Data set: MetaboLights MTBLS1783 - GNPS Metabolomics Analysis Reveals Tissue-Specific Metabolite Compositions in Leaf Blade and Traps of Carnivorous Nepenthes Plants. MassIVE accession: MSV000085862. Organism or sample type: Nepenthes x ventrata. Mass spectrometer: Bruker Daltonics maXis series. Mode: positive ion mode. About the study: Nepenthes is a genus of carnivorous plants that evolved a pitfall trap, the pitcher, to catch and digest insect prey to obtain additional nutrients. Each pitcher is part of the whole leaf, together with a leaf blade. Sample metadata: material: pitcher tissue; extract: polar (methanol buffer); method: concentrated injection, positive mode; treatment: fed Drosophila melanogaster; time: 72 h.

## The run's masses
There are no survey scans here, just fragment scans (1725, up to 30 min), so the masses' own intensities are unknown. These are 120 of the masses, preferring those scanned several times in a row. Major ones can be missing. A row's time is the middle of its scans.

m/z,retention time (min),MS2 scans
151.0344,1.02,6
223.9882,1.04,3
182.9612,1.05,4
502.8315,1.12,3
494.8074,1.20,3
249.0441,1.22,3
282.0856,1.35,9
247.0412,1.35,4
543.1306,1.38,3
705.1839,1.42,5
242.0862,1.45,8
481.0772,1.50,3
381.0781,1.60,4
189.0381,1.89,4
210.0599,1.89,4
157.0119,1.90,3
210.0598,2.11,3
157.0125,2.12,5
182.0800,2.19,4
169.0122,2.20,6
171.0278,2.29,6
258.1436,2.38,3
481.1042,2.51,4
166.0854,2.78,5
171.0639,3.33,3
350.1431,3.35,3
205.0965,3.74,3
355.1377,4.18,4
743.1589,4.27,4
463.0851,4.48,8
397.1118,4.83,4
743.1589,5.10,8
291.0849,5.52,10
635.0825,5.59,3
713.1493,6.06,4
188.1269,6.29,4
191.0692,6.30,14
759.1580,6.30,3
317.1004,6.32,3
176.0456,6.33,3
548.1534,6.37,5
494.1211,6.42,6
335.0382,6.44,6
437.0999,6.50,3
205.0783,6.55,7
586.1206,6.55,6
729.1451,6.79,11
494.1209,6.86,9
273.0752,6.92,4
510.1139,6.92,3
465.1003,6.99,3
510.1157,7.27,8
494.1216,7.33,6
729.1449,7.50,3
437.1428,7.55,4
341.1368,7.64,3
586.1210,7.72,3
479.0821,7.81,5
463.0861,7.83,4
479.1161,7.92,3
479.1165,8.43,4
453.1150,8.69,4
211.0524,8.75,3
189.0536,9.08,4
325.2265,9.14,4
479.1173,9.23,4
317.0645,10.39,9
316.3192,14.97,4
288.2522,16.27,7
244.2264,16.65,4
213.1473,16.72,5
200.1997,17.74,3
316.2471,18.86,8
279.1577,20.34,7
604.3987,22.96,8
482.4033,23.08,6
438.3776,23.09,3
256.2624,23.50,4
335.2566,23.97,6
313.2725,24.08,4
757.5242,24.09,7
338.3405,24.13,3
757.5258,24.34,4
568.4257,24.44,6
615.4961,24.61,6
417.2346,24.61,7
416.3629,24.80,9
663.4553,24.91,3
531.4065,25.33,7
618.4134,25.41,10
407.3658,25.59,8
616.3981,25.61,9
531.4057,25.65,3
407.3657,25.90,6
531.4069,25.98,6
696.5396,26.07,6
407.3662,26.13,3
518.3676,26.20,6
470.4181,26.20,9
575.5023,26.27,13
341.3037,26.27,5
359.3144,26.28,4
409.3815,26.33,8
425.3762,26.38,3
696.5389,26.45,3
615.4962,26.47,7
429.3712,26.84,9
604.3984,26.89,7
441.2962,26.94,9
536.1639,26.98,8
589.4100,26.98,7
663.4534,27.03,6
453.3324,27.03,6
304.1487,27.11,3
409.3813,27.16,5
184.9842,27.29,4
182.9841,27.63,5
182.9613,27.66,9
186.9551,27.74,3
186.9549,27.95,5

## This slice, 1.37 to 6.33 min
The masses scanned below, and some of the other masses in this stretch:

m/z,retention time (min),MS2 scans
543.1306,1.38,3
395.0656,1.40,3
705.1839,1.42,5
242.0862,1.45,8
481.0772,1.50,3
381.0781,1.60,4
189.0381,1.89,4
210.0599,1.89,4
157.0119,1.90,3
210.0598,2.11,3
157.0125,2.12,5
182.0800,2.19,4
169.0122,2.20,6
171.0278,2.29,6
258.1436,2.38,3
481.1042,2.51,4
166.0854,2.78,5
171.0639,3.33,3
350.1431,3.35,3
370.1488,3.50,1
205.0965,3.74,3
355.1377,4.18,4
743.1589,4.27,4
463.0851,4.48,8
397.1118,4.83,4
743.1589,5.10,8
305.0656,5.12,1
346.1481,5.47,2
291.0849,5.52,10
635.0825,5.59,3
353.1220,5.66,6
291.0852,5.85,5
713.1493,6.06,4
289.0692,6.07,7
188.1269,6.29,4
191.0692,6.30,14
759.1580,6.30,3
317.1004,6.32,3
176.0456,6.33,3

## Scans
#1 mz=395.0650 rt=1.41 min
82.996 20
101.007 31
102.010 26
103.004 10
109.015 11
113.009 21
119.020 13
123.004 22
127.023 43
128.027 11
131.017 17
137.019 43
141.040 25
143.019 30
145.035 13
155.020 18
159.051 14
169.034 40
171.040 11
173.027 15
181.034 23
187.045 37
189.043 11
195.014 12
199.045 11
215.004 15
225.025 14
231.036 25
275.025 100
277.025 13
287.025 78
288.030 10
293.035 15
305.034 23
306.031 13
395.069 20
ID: Mass differences fit C6H12O6 to 215.004. Low-mass fragments fit 171.040 C6H7N2O4+. Candidate ion formulas, none certain: C18H14F3N2O3S+ 0.11.

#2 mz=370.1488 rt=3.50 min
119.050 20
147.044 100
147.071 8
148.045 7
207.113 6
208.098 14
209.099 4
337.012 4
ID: Best ion formula, uncertain: C17H24NO8+. This scan alone may not settle the call.
Fragment ions:
- 147.044: C9H7O2+

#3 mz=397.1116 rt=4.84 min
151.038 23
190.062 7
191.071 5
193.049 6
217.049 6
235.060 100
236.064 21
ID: Likely formula C18H20O10 ([M+H]+, ion C18H21O10+).
Fragment ions:
- 151.038: C8H7O3+
- 191.071: C11H11O3+
- 193.049: C10H9O4+
- 217.049: C12H9O4+
- 235.060: C12H11O5+
Chance of each structure for C18H20O10 [M+H]+:
- Cc1cc(OC2OC(CO)C(O)C(O)C2O)cc2oc(CC(=O)O)cc(=O)c12 (in silico) (9%)
- Cc1cc(O)cc2oc(CC(=O)OC3OC(CO)C(O)C(O)C3O)cc(=O)c12 (in silico) (3%)
- other (88%)

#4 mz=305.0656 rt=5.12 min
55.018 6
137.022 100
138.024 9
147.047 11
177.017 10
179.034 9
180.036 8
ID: Likely formula C15H12O7 ([M+H]+, ion C15H13O7+). This scan alone may not settle the call.
Fragment ions:
- 55.018: C3H3O+
- 137.022: C7H5O3+
- 177.017: C9H5O4+
- 179.034: C9H7O4+

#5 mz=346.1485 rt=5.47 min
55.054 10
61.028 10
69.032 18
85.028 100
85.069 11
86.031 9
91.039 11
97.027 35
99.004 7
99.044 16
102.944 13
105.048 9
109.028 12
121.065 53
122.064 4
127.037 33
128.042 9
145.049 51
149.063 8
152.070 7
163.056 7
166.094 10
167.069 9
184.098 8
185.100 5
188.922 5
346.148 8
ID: Likely formula C15H20O8 ([M+NH4]+, ion C15H24NO8+).
Fragment ions:
- 55.054: C4H7+
- 61.028: C2H5O2+
- 69.032: C4H5O+
- 85.028: C4H5O2+
- 91.039: C3H7O3+
- 97.027: C5H5O2+
- 99.044: C5H7O2+
- 109.028: C6H5O2+
- 121.065: C8H9O+
- 145.049: C6H9O4+
- 152.070: C8H10NO2+
- 167.069: C9H11O3+
- 346.148: C15H24NO8+ precursor
Chance of each structure for C15H20O8 [M+NH4]+:
- 3-phenyllactyl-glucose, O=C(OC1OC(CO)C(O)C(O)C1O)C(O)Cc1ccccc1 (14%)
- O=C(O)C(Cc1ccccc1)OC1OC(CO)C(O)C(O)C1O (in silico) (6%)
- O=C(O)C(COC1OC(CO)C(O)C(O)C1O)c1ccccc1 (3%)
- other (77%)

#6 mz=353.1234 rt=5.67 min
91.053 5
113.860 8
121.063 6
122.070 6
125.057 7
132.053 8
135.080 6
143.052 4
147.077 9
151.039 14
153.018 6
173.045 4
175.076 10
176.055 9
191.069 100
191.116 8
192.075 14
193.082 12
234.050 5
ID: Low-mass fragments fit 135.080 C9H11O+, 122.070 C6H8N3+.

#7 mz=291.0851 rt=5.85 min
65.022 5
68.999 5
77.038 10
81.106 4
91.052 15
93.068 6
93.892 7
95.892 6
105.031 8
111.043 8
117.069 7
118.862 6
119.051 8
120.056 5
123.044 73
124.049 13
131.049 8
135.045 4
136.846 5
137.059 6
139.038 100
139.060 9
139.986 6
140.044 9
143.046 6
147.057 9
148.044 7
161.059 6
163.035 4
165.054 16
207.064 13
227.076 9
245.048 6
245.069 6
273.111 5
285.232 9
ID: Tentatively epicatechin, Oc1cc(O)c2c(c1)OC(c1ccc(O)c(O)c1)C(O)C2 or a related isomer (C15H14O6, [M+H]+).
Fragment ions:
- 77.038: C6H5+
- 111.043: C6H7O2+
- 117.069: C9H9+
- 123.044: C7H7O2+
- 131.049: C9H7O+
- 137.059: C8H9O2+
- 139.038: C7H7O3+
- 161.059: C10H9O2+
- 165.054: C9H9O3+
- 207.064: C11H11O4+ (loss of C4H4O2)
Chance of each structure for C15H14O6 [M+H]+:
- epicatechin, Oc1cc(O)c2c(c1)OC(c1ccc(O)c(O)c1)C(O)C2 (26%)
- other (74%)

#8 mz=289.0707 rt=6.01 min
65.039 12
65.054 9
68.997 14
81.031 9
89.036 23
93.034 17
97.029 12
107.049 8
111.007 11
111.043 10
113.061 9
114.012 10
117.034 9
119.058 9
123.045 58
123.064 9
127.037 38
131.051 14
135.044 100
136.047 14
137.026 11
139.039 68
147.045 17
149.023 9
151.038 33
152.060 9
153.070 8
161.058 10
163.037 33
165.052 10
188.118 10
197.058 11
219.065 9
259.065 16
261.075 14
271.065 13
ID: Composition C15H13O6+; not identified further. This scan alone may not settle the call.

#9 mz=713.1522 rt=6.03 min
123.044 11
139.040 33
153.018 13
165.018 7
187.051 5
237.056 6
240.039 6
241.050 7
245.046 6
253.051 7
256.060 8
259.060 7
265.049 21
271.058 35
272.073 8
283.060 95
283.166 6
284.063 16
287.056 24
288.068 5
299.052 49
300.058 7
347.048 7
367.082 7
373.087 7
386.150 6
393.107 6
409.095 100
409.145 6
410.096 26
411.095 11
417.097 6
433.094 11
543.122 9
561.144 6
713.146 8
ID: Best ion formula, uncertain: C34H33O15S+. This scan alone may not settle the call.
Fragment ions:
- 123.044: C7H7O2+
- 153.018: C7H5O4+
- 165.018: C8H5O4+
- 241.050: C14H9O4+
- 245.046: C10H13O5S+
- 259.060: C14H11O5+
- 265.049: C16H9O4+
- 271.058: C15H11O5+
- 283.060: C16H11O5+
- 299.052: C20H11OS+
- 367.082: C17H19O7S+
- 373.087: C23H17O3S+
- 409.145: C24H25O4S+
- 410.096: C26H18O3S+•
- 411.095: C15H23O11S+
- 417.097: C24H17O7+
- 433.094: C21H21O8S+
- 713.146: C34H33O15S+ precursor

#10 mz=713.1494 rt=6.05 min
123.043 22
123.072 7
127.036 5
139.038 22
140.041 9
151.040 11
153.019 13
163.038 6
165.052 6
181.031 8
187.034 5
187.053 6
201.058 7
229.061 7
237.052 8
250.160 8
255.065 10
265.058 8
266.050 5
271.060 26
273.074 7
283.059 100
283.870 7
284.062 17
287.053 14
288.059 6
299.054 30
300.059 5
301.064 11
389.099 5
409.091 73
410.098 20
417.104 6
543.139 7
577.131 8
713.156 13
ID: Likely formula C37H28O15 ([M+H]+, ion C37H29O15+).
Fragment ions:
- 139.038: C7H7O3+
- 153.019: C7H5O4+
- 163.038: C9H7O3+
- 255.065: C15H11O4+
- 271.060: C15H11O5+
- 283.059: C16H11O5+
- 287.053: C15H11O6+
- 299.054: C16H11O6+
- 409.091: C22H17O8+
- 410.098: C22H18O8+•
- 577.131: C30H25O12+
- 713.156: C37H29O15+ precursor

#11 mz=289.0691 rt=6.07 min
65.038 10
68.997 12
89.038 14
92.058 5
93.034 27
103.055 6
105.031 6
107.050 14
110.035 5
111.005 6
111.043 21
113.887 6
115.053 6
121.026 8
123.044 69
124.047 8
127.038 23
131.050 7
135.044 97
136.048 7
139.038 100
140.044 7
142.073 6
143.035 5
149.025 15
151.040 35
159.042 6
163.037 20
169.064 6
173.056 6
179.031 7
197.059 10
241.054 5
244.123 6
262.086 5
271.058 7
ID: Likely formula C15H12O6 ([M+H]+, ion C15H13O6+).
Fragment ions:
- 65.038: C5H5+
- 68.997: C3HO2+
- 89.038: C7H5+
- 93.034: C6H5O+
- 107.050: C7H7O+
- 111.043: C6H7O2+
- 115.053: C9H7+
- 123.044: C7H7O2+
- 127.038: C6H7O3+
- 135.044: C8H7O2+
- 169.064: C12H9O+
- 197.059: C13H9O2+ (loss of C2H4O4)
Chance of each structure for C15H12O6 [M+H]+:
- O=C1Cc2c(O)cc(O)cc2OC1c1ccc(O)c(O)c1 (13%)
- 2-(3,4-dihydroxyphenyl)-4H-chromene-4,5,7-triol, Oc1cc(O)c2c(c1)OC(c1ccc(O)c(O)c1)=CC2O (6%)
- 4-(5,7-dihydroxy-2H-chromen-3-yl)benzene-1,2,3-triol, Oc1cc(O)c2c(c1)OCC(c1ccc(O)c(O)c1O)=C2 (3%)
- other (78%)

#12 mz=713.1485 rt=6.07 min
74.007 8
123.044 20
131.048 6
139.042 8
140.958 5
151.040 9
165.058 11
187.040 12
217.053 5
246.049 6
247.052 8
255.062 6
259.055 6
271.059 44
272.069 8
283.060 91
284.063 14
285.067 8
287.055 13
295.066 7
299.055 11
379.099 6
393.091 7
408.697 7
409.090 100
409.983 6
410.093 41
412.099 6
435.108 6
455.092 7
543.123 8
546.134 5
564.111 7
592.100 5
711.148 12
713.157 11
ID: Likely formula C37H28O15 ([M+H]+, ion C37H29O15+).
Fragment ions:
- 123.044: C7H7O2+
- 131.048: C9H7O+
- 271.059: C15H11O5+
- 283.060: C16H11O5+
- 287.055: C15H11O6+
- 295.066: C10H15O10+
- 299.055: C16H11O6+
- 409.090: C22H17O8+
- 435.108: C24H19O8+
- 713.157: C37H29O15+ precursor

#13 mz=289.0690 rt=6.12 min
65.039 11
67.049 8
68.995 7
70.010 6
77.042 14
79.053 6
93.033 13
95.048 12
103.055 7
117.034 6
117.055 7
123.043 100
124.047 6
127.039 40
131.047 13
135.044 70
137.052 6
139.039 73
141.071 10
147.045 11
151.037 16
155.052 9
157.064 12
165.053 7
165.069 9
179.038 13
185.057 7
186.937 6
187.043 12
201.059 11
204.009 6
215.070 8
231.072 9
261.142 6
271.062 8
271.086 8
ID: Likely formula C15H12O6 ([M+H]+, ion C15H13O6+). This scan alone may not settle the call.
Fragment ions:
- 65.039: C5H5+
- 79.053: C6H7+
- 93.033: C6H5O+
- 95.048: C6H7O+
- 103.055: C8H7+
- 123.043: C7H7O2+
- 127.039: C6H7O3+
- 135.044: C8H7O2+
- 139.039: C7H7O3+
- 157.064: C11H9O+
- 165.053: C9H9O3+
- 165.069: C13H9+
- 215.070: C13H11O3+ (loss of C2H2O3)
Chance of each structure for C15H12O6 [M+H]+:
- O=C1c2cc(O)cc(O)c2OCC1c1ccc(O)c(O)c1 (8%)
- O=C1c2ccc(O)cc2OCC1c1cc(O)c(O)c(O)c1 (7%)
- Oc1ccc2c(c1)OC1c3c(O)cc(O)cc3OC2C1O (4%)
- Dalbergioidin, O=C1c2c(O)cc(O)cc2OCC1c1ccc(O)cc1O (3%)
- other (78%)

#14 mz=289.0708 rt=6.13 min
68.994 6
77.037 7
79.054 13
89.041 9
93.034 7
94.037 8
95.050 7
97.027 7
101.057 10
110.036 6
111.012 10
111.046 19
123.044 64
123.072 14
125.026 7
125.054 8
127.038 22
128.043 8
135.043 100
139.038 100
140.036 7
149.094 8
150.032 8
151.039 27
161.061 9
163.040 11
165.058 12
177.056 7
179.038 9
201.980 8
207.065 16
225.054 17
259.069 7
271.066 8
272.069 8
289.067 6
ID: Best ion formula, uncertain: C15H13O6+. This scan alone may not settle the call.
Fragment ions:
- 79.054: C6H7+
- 93.034: C6H5O+
- 97.027: C5H5O2+
- 123.044: C7H7O2+
- 127.038: C6H7O3+
- 135.043: C8H7O2+
- 139.038: C7H7O3+
- 151.039: C8H7O3+
- 207.065: C11H11O4+ (loss of C4H2O2)
- 225.054: C14H9O3+ (loss of CH2O2 + H2O)
- 289.067: C15H13O6+ precursor
Chance of each structure:
- 2-(3,5-dihydroxyphenyl)-5,7-dihydroxy-4H-chromen-3-one, O=C1Cc2c(O)cc(O)cc2OC1c1cc(O)cc(O)c1 as [M+H]+ (5%)
- Epigallocatechin, Oc1cc(O)c2c(c1)OC(c1cc(O)c(O)c(O)c1)C(O)C2 as [M+H-H2O]+ (4%)
- O=C1c2ccc(O)cc2OCC1c1cc(O)c(O)c(O)c1 as [M+H]+ (3%)
- other (88%)

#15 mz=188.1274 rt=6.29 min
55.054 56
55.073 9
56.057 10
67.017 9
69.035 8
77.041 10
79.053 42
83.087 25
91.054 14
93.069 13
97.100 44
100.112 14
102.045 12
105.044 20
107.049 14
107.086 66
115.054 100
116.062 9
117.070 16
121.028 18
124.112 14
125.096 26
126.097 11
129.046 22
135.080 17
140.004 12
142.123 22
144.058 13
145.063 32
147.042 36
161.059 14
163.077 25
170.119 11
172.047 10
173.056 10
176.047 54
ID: Best ion formula, uncertain: C9H18NO3+. Some main peaks are unassigned, so the spectrum may be mixed.

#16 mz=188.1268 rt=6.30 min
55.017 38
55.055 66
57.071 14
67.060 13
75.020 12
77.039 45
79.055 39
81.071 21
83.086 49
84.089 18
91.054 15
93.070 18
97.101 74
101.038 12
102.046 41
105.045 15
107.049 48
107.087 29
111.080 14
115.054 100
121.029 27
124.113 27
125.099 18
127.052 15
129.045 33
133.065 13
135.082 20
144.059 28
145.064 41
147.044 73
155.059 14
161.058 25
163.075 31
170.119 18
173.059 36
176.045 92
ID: Best ion formula, uncertain: C9H18NO3+. Some main peaks are unassigned, so the spectrum may be mixed.

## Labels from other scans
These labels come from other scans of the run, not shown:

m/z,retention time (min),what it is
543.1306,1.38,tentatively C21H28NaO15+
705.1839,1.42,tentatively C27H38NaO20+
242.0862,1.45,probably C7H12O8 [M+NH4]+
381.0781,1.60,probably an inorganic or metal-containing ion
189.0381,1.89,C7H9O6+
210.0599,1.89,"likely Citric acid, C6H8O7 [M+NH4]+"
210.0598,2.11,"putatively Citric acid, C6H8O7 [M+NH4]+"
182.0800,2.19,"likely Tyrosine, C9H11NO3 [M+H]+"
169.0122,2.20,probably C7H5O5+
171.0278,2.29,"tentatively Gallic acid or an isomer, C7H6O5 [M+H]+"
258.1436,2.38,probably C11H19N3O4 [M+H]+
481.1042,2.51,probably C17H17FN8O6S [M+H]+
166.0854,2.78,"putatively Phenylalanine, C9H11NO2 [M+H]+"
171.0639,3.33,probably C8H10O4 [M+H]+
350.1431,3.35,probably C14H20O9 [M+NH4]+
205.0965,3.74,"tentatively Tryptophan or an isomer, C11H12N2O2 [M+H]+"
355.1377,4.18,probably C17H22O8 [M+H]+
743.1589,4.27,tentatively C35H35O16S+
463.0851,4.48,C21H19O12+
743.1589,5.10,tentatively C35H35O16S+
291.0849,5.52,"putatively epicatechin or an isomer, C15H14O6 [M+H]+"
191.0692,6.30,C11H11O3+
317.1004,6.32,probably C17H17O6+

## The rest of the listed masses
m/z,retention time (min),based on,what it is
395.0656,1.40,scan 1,unassigned
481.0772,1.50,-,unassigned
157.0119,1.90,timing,probably [M+H-2H2O]+ of the molecule that gives 210.0599 (likely Citric acid)
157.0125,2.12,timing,probably [M+H-2H2O]+ of the molecule that gives 210.0598 (putatively Citric acid)
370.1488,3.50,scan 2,tentatively C17H24NO8+
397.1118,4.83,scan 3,probably C18H20O10 [M+H]+
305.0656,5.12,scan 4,probably C15H12O7 [M+H]+
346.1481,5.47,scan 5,probably C15H20O8 [M+NH4]+
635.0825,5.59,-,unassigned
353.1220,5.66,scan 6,unassigned
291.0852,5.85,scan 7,"tentatively epicatechin or an isomer, C15H14O6 [M+H]+"
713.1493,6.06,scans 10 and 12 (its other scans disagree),probably C37H28O15 [M+H]+
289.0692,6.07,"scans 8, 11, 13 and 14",probably C15H12O6 [M+H]+
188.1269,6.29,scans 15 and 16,tentatively C9H18NO3+ (the spectrum may be mixed)
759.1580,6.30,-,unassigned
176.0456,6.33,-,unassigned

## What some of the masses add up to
- At 1.89 min, 2 masses probably come from one molecule, likely Citric acid (C6H8O7): 210.0599 [M+NH4]+ and 157.0119 [M+H-2H2O]+.
- At 2.11 min, 2 masses probably come from one molecule, putatively Citric acid (C6H8O7): 210.0598 [M+NH4]+ and 157.0125 [M+H-2H2O]+.